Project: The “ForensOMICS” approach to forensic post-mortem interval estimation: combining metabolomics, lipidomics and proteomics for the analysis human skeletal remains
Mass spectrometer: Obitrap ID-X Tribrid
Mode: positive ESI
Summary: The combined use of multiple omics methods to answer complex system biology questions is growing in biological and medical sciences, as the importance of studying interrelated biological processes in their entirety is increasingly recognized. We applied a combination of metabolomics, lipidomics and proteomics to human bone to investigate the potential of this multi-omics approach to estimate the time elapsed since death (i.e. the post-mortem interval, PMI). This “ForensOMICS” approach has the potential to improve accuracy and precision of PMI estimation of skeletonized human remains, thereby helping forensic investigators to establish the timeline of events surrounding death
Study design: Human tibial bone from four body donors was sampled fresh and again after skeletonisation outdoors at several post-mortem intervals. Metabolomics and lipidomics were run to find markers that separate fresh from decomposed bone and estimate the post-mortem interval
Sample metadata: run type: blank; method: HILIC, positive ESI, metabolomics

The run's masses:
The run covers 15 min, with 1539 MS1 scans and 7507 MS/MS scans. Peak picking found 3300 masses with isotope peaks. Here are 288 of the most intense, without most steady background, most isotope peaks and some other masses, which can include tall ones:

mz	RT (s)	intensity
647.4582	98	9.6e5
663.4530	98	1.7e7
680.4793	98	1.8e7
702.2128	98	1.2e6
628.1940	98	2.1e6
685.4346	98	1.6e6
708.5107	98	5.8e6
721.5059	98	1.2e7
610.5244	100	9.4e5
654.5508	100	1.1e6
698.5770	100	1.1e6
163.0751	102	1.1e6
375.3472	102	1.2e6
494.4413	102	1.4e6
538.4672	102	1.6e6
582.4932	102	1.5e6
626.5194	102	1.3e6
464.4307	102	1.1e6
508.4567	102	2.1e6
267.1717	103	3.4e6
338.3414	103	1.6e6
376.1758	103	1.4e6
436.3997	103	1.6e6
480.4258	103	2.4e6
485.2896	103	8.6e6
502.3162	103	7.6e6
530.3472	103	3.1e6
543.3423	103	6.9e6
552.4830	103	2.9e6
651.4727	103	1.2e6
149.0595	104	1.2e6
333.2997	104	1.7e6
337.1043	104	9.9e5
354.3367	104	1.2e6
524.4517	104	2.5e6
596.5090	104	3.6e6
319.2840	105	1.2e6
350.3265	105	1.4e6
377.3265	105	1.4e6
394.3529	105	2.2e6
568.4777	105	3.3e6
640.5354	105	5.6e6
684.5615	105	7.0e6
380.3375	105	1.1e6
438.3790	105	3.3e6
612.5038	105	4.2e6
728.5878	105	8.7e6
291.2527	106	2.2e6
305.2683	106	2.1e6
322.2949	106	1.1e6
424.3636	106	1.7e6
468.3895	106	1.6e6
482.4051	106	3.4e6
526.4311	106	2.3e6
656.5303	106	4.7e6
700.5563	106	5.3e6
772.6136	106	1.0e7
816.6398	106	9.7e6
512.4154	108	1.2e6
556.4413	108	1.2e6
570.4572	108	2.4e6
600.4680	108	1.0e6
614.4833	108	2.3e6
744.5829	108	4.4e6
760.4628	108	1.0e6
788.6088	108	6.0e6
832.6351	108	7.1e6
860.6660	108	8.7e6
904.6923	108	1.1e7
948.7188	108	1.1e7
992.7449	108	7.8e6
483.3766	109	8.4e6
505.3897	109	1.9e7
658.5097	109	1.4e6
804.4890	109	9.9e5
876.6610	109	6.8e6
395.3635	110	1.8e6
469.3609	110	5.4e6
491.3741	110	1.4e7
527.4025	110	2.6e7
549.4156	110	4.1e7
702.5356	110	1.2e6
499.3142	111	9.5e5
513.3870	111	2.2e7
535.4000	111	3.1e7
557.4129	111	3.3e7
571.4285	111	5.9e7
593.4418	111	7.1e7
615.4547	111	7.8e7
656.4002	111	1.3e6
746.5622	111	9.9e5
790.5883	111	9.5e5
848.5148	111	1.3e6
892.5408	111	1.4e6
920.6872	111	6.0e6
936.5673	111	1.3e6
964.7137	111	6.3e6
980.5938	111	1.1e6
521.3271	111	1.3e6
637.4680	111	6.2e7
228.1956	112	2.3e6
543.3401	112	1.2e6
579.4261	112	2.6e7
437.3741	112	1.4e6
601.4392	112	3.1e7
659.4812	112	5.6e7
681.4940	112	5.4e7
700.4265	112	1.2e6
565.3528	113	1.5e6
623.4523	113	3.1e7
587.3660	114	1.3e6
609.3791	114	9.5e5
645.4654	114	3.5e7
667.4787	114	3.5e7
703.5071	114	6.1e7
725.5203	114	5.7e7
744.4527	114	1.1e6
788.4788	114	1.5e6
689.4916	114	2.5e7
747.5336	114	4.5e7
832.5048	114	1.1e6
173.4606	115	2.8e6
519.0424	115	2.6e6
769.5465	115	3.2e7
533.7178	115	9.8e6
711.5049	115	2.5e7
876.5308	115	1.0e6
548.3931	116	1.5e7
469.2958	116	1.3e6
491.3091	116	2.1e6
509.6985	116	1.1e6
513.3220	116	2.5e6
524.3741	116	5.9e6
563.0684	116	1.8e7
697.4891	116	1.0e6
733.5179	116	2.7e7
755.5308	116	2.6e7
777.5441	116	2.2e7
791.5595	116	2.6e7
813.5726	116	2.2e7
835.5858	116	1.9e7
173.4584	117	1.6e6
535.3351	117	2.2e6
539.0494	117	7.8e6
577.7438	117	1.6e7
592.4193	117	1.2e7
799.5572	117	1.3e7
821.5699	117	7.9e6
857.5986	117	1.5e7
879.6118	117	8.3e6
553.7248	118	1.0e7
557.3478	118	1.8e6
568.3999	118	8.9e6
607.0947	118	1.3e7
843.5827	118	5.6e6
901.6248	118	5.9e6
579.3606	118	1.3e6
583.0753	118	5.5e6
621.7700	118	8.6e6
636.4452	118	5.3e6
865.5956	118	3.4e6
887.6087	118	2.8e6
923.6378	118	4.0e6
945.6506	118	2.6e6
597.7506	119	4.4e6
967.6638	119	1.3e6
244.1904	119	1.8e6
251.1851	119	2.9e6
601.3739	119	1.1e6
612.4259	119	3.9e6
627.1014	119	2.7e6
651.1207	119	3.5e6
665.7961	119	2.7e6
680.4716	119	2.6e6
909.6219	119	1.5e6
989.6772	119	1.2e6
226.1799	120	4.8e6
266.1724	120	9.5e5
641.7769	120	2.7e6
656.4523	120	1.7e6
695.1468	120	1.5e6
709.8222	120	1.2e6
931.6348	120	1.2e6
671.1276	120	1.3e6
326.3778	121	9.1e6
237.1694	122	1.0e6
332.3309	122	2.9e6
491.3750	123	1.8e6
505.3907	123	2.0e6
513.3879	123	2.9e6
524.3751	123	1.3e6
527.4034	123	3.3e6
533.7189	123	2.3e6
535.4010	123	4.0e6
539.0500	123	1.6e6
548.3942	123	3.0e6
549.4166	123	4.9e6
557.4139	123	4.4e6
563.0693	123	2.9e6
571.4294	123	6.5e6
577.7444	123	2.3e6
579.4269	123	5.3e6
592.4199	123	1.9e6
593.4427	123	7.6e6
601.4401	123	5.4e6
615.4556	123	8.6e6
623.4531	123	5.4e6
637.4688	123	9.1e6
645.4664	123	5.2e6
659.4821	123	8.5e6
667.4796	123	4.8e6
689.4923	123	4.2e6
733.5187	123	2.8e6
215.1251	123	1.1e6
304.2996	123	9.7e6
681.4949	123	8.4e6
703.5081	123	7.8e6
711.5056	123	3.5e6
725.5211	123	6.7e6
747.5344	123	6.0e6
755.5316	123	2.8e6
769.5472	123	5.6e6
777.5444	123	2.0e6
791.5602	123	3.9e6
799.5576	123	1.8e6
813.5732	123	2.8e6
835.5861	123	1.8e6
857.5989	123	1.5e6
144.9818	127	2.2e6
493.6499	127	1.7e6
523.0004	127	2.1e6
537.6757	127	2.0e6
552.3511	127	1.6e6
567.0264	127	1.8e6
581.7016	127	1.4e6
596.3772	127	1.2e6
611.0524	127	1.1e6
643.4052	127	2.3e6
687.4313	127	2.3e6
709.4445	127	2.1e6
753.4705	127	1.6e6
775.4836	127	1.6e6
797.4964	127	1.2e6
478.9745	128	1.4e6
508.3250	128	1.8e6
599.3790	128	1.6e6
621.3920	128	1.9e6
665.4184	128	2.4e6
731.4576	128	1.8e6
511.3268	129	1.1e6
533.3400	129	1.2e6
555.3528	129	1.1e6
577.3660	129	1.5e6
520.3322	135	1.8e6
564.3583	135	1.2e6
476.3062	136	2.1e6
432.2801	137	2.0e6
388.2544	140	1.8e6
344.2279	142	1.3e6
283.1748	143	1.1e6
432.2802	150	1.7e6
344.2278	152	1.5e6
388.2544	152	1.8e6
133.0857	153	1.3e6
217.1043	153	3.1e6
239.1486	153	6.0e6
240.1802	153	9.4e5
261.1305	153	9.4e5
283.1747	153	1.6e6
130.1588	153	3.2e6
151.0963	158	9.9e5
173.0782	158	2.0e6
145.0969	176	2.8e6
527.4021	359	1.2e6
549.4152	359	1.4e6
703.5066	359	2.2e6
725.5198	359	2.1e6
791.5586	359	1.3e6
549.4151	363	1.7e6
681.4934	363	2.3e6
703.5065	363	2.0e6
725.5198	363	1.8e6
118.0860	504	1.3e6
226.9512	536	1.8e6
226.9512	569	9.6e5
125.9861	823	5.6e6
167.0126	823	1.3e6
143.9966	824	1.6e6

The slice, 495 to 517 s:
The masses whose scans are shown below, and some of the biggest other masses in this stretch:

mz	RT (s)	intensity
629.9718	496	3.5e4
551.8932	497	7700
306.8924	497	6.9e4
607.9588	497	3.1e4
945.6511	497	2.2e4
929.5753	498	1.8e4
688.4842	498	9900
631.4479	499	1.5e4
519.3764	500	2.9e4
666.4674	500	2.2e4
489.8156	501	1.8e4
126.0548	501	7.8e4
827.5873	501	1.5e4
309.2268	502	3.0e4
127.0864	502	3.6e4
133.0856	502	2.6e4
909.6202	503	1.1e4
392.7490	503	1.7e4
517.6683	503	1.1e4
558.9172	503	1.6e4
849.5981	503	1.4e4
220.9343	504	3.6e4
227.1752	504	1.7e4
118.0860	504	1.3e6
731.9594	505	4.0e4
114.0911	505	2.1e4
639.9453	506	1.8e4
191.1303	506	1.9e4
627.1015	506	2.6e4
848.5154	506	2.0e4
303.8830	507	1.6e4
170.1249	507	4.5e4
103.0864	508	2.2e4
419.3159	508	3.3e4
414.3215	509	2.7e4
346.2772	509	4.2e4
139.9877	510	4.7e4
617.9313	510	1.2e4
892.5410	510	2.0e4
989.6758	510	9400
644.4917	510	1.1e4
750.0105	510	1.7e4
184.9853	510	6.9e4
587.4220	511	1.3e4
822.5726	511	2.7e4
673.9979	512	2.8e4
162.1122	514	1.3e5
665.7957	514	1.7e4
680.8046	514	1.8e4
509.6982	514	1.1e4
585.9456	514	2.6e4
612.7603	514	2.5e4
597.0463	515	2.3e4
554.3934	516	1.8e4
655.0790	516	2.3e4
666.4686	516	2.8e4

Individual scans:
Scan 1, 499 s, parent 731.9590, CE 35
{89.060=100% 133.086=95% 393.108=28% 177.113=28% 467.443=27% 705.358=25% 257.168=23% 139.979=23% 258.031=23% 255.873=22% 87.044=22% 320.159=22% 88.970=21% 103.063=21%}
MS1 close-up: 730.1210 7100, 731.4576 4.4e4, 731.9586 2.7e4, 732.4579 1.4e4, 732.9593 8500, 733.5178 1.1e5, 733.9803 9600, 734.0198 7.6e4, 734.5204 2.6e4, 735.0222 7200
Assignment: Unknown. The spectrum may be mixed.

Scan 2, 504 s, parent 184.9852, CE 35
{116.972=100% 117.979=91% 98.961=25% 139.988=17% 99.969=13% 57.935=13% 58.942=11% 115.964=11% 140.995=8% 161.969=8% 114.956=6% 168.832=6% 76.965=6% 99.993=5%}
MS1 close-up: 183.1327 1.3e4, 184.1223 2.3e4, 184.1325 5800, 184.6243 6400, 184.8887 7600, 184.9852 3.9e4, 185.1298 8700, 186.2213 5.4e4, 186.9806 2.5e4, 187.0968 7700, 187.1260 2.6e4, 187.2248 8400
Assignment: Likely inorganic or metal-containing ion.

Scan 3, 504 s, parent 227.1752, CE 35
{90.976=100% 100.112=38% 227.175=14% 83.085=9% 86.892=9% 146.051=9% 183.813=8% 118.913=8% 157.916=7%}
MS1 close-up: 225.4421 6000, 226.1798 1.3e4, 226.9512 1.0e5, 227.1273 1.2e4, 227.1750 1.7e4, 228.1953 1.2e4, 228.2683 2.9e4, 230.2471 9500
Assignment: Best ion formula, uncertain: C12H23N2O2+. Another ion of the same compound would help confirm this. Some main peaks are unassigned, so the spectrum may be mixed. The spectrum may be mixed.

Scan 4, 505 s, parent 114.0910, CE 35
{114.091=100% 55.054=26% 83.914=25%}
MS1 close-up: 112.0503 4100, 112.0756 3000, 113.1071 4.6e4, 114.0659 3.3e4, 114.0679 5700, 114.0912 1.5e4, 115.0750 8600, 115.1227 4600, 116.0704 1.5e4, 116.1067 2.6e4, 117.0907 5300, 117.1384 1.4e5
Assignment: Composition C6H12NO+; not identified further. This scan alone may not settle the call. The spectrum may be mixed.
Assigned peaks: 55.054 = C4H7+ (C2H5NO lost); 114.091 = precursor

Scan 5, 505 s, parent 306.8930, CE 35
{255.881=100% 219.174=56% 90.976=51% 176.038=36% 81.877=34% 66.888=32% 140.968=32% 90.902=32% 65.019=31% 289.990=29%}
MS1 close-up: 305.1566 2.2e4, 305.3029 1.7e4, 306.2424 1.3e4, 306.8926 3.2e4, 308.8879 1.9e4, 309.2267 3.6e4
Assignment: Likely inorganic or metal-containing ion.

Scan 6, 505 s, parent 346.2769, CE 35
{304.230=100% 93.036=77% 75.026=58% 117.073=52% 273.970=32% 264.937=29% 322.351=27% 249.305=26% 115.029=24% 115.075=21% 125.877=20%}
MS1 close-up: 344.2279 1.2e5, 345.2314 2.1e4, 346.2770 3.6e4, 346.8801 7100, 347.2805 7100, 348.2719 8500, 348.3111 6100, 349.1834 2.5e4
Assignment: Neutral losses: C3H6 to 304.230. Candidate ion formulas, none certain: C19H40NO2S+, score 0.09.

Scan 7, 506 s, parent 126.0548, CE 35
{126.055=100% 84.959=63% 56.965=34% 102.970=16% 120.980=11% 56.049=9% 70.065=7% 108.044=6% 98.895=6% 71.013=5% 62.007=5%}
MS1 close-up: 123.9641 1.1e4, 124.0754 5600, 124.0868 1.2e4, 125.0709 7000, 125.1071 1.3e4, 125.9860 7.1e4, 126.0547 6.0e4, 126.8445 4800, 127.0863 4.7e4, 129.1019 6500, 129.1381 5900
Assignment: Ion C6H8NO2+, likely [M+H]+ of C6H7NO2; structure open. Some main peaks are unassigned, so the spectrum may be mixed. The spectrum may be mixed.

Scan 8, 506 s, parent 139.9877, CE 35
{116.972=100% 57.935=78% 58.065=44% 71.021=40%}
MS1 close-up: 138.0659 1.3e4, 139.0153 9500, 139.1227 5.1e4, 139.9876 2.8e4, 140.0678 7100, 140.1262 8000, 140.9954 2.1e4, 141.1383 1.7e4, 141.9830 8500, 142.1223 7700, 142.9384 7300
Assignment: Likely inorganic or metal-containing ion. This scan alone may not settle the call.

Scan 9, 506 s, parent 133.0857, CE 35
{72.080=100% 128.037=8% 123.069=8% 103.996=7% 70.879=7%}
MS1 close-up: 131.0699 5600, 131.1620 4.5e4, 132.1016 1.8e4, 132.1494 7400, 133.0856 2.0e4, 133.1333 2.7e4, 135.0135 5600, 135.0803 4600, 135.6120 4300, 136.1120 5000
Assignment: Best ion formula, uncertain: C6H13O3+. Some main peaks are unassigned, so the spectrum may be mixed. The spectrum may be mixed.

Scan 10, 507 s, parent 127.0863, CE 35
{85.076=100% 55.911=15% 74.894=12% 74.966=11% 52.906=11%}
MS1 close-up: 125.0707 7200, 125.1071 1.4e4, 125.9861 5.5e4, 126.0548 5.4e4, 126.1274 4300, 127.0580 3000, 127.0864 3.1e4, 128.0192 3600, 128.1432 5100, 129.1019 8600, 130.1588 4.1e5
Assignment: Ion C6H11N2O+, likely [M+H]+ of C6H10N2O; structure open.
Assigned peaks: 85.076 = C4H9N2+ (C2H2O lost)

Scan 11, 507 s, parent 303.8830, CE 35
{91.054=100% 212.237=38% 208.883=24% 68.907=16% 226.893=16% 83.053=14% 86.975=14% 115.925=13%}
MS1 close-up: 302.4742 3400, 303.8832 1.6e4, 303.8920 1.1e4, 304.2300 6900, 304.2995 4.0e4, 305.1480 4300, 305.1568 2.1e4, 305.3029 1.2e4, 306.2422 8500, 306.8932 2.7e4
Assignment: Likely inorganic or metal-containing ion. This scan alone may not settle the call. The spectrum may be mixed.

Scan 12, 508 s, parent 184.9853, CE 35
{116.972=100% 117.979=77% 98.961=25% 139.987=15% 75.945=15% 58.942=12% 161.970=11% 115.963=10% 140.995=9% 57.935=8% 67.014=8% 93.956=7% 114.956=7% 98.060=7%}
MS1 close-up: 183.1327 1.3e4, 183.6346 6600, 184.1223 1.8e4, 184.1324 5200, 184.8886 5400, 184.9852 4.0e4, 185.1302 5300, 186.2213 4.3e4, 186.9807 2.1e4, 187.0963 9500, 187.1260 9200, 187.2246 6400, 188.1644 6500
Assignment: Likely inorganic or metal-containing ion.

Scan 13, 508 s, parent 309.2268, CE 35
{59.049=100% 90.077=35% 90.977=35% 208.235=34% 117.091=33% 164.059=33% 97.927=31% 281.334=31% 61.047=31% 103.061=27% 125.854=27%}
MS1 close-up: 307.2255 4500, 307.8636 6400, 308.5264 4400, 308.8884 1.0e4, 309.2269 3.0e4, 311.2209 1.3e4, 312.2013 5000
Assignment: [M+H]+ of C15H32O6, probably PPG (5), CC(O)COC(C)COC(C)COC(C)COC(C)CO. Some main peaks are unassigned, so the spectrum may be mixed.

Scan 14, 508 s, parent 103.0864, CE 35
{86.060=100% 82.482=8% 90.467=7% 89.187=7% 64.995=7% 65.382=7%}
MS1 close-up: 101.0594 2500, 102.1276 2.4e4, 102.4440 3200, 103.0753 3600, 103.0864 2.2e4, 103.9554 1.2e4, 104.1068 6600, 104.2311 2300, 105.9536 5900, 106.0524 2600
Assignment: Composition C4H11N2O+; not identified further. Possibly formed in the source.
Assigned peaks: 86.060 = C4H8NO+ (NH3 lost)

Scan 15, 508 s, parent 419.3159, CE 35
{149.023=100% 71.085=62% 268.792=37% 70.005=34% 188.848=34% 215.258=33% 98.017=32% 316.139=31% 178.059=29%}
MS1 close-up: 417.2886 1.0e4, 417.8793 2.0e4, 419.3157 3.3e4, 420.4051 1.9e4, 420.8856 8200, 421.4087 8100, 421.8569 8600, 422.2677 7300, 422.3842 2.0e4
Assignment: Best ion formula, uncertain: C26H43O4+.
Assigned peaks: 71.085 = C5H11+; 149.023 = C8H5O3+
Structure candidates for C26H42O4 [M+H]+, most likely first: Diisononyl phthalate, CC(C)CCCCCCOC(=O)c1ccccc1C(=O)OCCCCCCC(C)C 0.26; bis(4,5-dimethylheptyl) benzene-1,2-dicarboxylate, CCC(C)C(C)CCCOC(=O)c1ccccc1C(=O)OCCCC(C)C(C)CC 0.03; other 0.71

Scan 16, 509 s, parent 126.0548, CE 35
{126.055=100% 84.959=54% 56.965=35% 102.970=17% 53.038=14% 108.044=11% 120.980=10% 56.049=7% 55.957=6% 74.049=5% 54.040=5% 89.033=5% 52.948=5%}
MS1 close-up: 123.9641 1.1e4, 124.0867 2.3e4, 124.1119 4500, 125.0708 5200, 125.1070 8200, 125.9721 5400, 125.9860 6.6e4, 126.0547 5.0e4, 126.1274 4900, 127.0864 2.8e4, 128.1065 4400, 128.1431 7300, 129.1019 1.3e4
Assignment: Ion C6H8NO2+, likely [M+H]+ of C6H7NO2; structure open. The spectrum may be mixed.

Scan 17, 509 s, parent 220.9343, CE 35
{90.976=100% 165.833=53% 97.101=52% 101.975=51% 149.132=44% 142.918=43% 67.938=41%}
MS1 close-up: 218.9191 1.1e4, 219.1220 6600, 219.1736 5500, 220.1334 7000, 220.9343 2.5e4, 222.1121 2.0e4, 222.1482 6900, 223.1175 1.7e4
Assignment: Likely inorganic or metal-containing ion.

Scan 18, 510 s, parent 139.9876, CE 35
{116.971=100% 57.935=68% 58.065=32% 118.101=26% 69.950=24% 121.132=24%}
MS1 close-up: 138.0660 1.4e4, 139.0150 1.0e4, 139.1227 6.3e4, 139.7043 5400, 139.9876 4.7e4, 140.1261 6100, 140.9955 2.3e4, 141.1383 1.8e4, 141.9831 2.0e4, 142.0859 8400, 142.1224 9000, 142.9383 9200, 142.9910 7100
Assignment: Likely inorganic or metal-containing ion.

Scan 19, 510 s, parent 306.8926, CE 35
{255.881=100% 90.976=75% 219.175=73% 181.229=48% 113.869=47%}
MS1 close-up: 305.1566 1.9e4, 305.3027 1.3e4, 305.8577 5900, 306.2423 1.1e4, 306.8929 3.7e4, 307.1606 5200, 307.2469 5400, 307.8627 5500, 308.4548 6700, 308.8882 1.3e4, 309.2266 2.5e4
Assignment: Likely inorganic or metal-containing ion.

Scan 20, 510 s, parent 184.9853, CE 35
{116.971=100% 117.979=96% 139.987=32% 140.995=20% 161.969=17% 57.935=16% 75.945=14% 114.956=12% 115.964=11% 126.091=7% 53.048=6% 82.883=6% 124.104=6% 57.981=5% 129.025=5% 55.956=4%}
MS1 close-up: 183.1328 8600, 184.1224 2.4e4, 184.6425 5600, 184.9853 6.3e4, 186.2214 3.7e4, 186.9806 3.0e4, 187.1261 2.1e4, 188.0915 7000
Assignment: Likely inorganic or metal-containing ion.

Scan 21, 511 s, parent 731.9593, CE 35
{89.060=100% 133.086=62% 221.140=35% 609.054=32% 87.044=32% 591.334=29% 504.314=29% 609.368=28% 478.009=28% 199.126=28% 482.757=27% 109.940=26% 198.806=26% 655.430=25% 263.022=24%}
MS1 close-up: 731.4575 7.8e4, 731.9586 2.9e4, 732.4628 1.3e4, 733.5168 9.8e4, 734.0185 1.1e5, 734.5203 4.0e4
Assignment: Unassigned. The spectrum may be mixed.

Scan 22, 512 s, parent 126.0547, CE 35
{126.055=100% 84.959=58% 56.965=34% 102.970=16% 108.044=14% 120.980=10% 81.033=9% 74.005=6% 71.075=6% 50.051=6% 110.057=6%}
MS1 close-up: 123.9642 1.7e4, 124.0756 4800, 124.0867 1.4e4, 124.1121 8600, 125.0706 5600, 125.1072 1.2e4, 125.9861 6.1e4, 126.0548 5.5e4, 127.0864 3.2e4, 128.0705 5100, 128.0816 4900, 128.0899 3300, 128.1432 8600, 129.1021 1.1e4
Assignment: Ion C6H8NO2+, likely [M+H]+ of C6H7NO2; structure open. The spectrum may be mixed.

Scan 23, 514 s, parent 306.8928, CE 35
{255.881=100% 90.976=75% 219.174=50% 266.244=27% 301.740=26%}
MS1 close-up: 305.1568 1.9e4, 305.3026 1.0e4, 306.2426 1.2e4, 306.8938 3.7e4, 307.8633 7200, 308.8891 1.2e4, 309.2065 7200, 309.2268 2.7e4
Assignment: Likely inorganic or metal-containing ion. This scan alone may not settle the call.

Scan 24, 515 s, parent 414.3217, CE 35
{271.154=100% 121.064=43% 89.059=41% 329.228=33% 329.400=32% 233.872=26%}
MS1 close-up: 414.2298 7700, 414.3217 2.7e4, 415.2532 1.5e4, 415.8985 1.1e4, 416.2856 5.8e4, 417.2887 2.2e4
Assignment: Best ion formula, uncertain: C23H44NO5+.
Assigned peaks: 121.064 = C8H9O+; 271.154 = C14H23O5+; 329.228 = C18H33O5+ (C5H11N lost)

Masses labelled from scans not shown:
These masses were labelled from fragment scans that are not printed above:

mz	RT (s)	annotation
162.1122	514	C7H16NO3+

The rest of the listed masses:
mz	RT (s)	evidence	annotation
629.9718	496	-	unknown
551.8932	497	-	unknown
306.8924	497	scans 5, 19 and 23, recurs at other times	probably an inorganic or metal-containing ion (perhaps background, or a peak's tail)
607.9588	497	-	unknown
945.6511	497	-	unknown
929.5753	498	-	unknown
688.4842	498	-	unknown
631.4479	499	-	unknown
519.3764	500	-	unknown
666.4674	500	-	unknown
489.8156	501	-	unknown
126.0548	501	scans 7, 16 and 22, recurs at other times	probably C6H7NO2 [M+H]+ (the spectrum may be mixed) (perhaps background, or a peak's tail)
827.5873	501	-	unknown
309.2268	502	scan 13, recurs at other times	likely PPG (5), C15H32O6 [M+H]+ (the spectrum may be mixed), usually a lab contaminant (perhaps background, or a peak's tail)
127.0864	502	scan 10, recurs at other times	probably C6H10N2O [M+H]+ (perhaps background, or a peak's tail)
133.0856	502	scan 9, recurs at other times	tentatively C6H13O3+ (the spectrum may be mixed) (perhaps background, or a peak's tail)
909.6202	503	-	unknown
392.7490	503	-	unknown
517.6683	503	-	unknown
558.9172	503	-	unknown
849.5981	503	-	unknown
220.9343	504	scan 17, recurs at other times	probably an inorganic or metal-containing ion (perhaps background, or a peak's tail)
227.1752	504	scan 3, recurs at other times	tentatively C12H23N2O2+ (the spectrum may be mixed) (perhaps background, or a peak's tail)
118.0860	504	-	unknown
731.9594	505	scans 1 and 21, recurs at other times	unknown (perhaps background, or a peak's tail)
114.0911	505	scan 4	probably C6H12NO+ (the spectrum may be mixed)
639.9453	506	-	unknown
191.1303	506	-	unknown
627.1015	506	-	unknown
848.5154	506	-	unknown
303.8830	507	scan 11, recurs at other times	probably an inorganic or metal-containing ion (perhaps background, or a peak's tail)
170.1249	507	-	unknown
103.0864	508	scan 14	probably C4H11N2O+
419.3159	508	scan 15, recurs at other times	tentatively C26H43O4+ (perhaps background, or a peak's tail)
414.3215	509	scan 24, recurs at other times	tentatively C23H44NO5+ (perhaps background, or a peak's tail)
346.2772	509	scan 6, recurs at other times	unknown (perhaps background, or a peak's tail)
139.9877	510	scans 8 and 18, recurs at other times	probably an inorganic or metal-containing ion (perhaps background, or a peak's tail)
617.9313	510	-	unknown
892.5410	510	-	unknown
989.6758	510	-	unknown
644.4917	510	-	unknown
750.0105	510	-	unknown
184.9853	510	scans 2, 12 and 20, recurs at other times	probably an inorganic or metal-containing ion (perhaps background, or a peak's tail)
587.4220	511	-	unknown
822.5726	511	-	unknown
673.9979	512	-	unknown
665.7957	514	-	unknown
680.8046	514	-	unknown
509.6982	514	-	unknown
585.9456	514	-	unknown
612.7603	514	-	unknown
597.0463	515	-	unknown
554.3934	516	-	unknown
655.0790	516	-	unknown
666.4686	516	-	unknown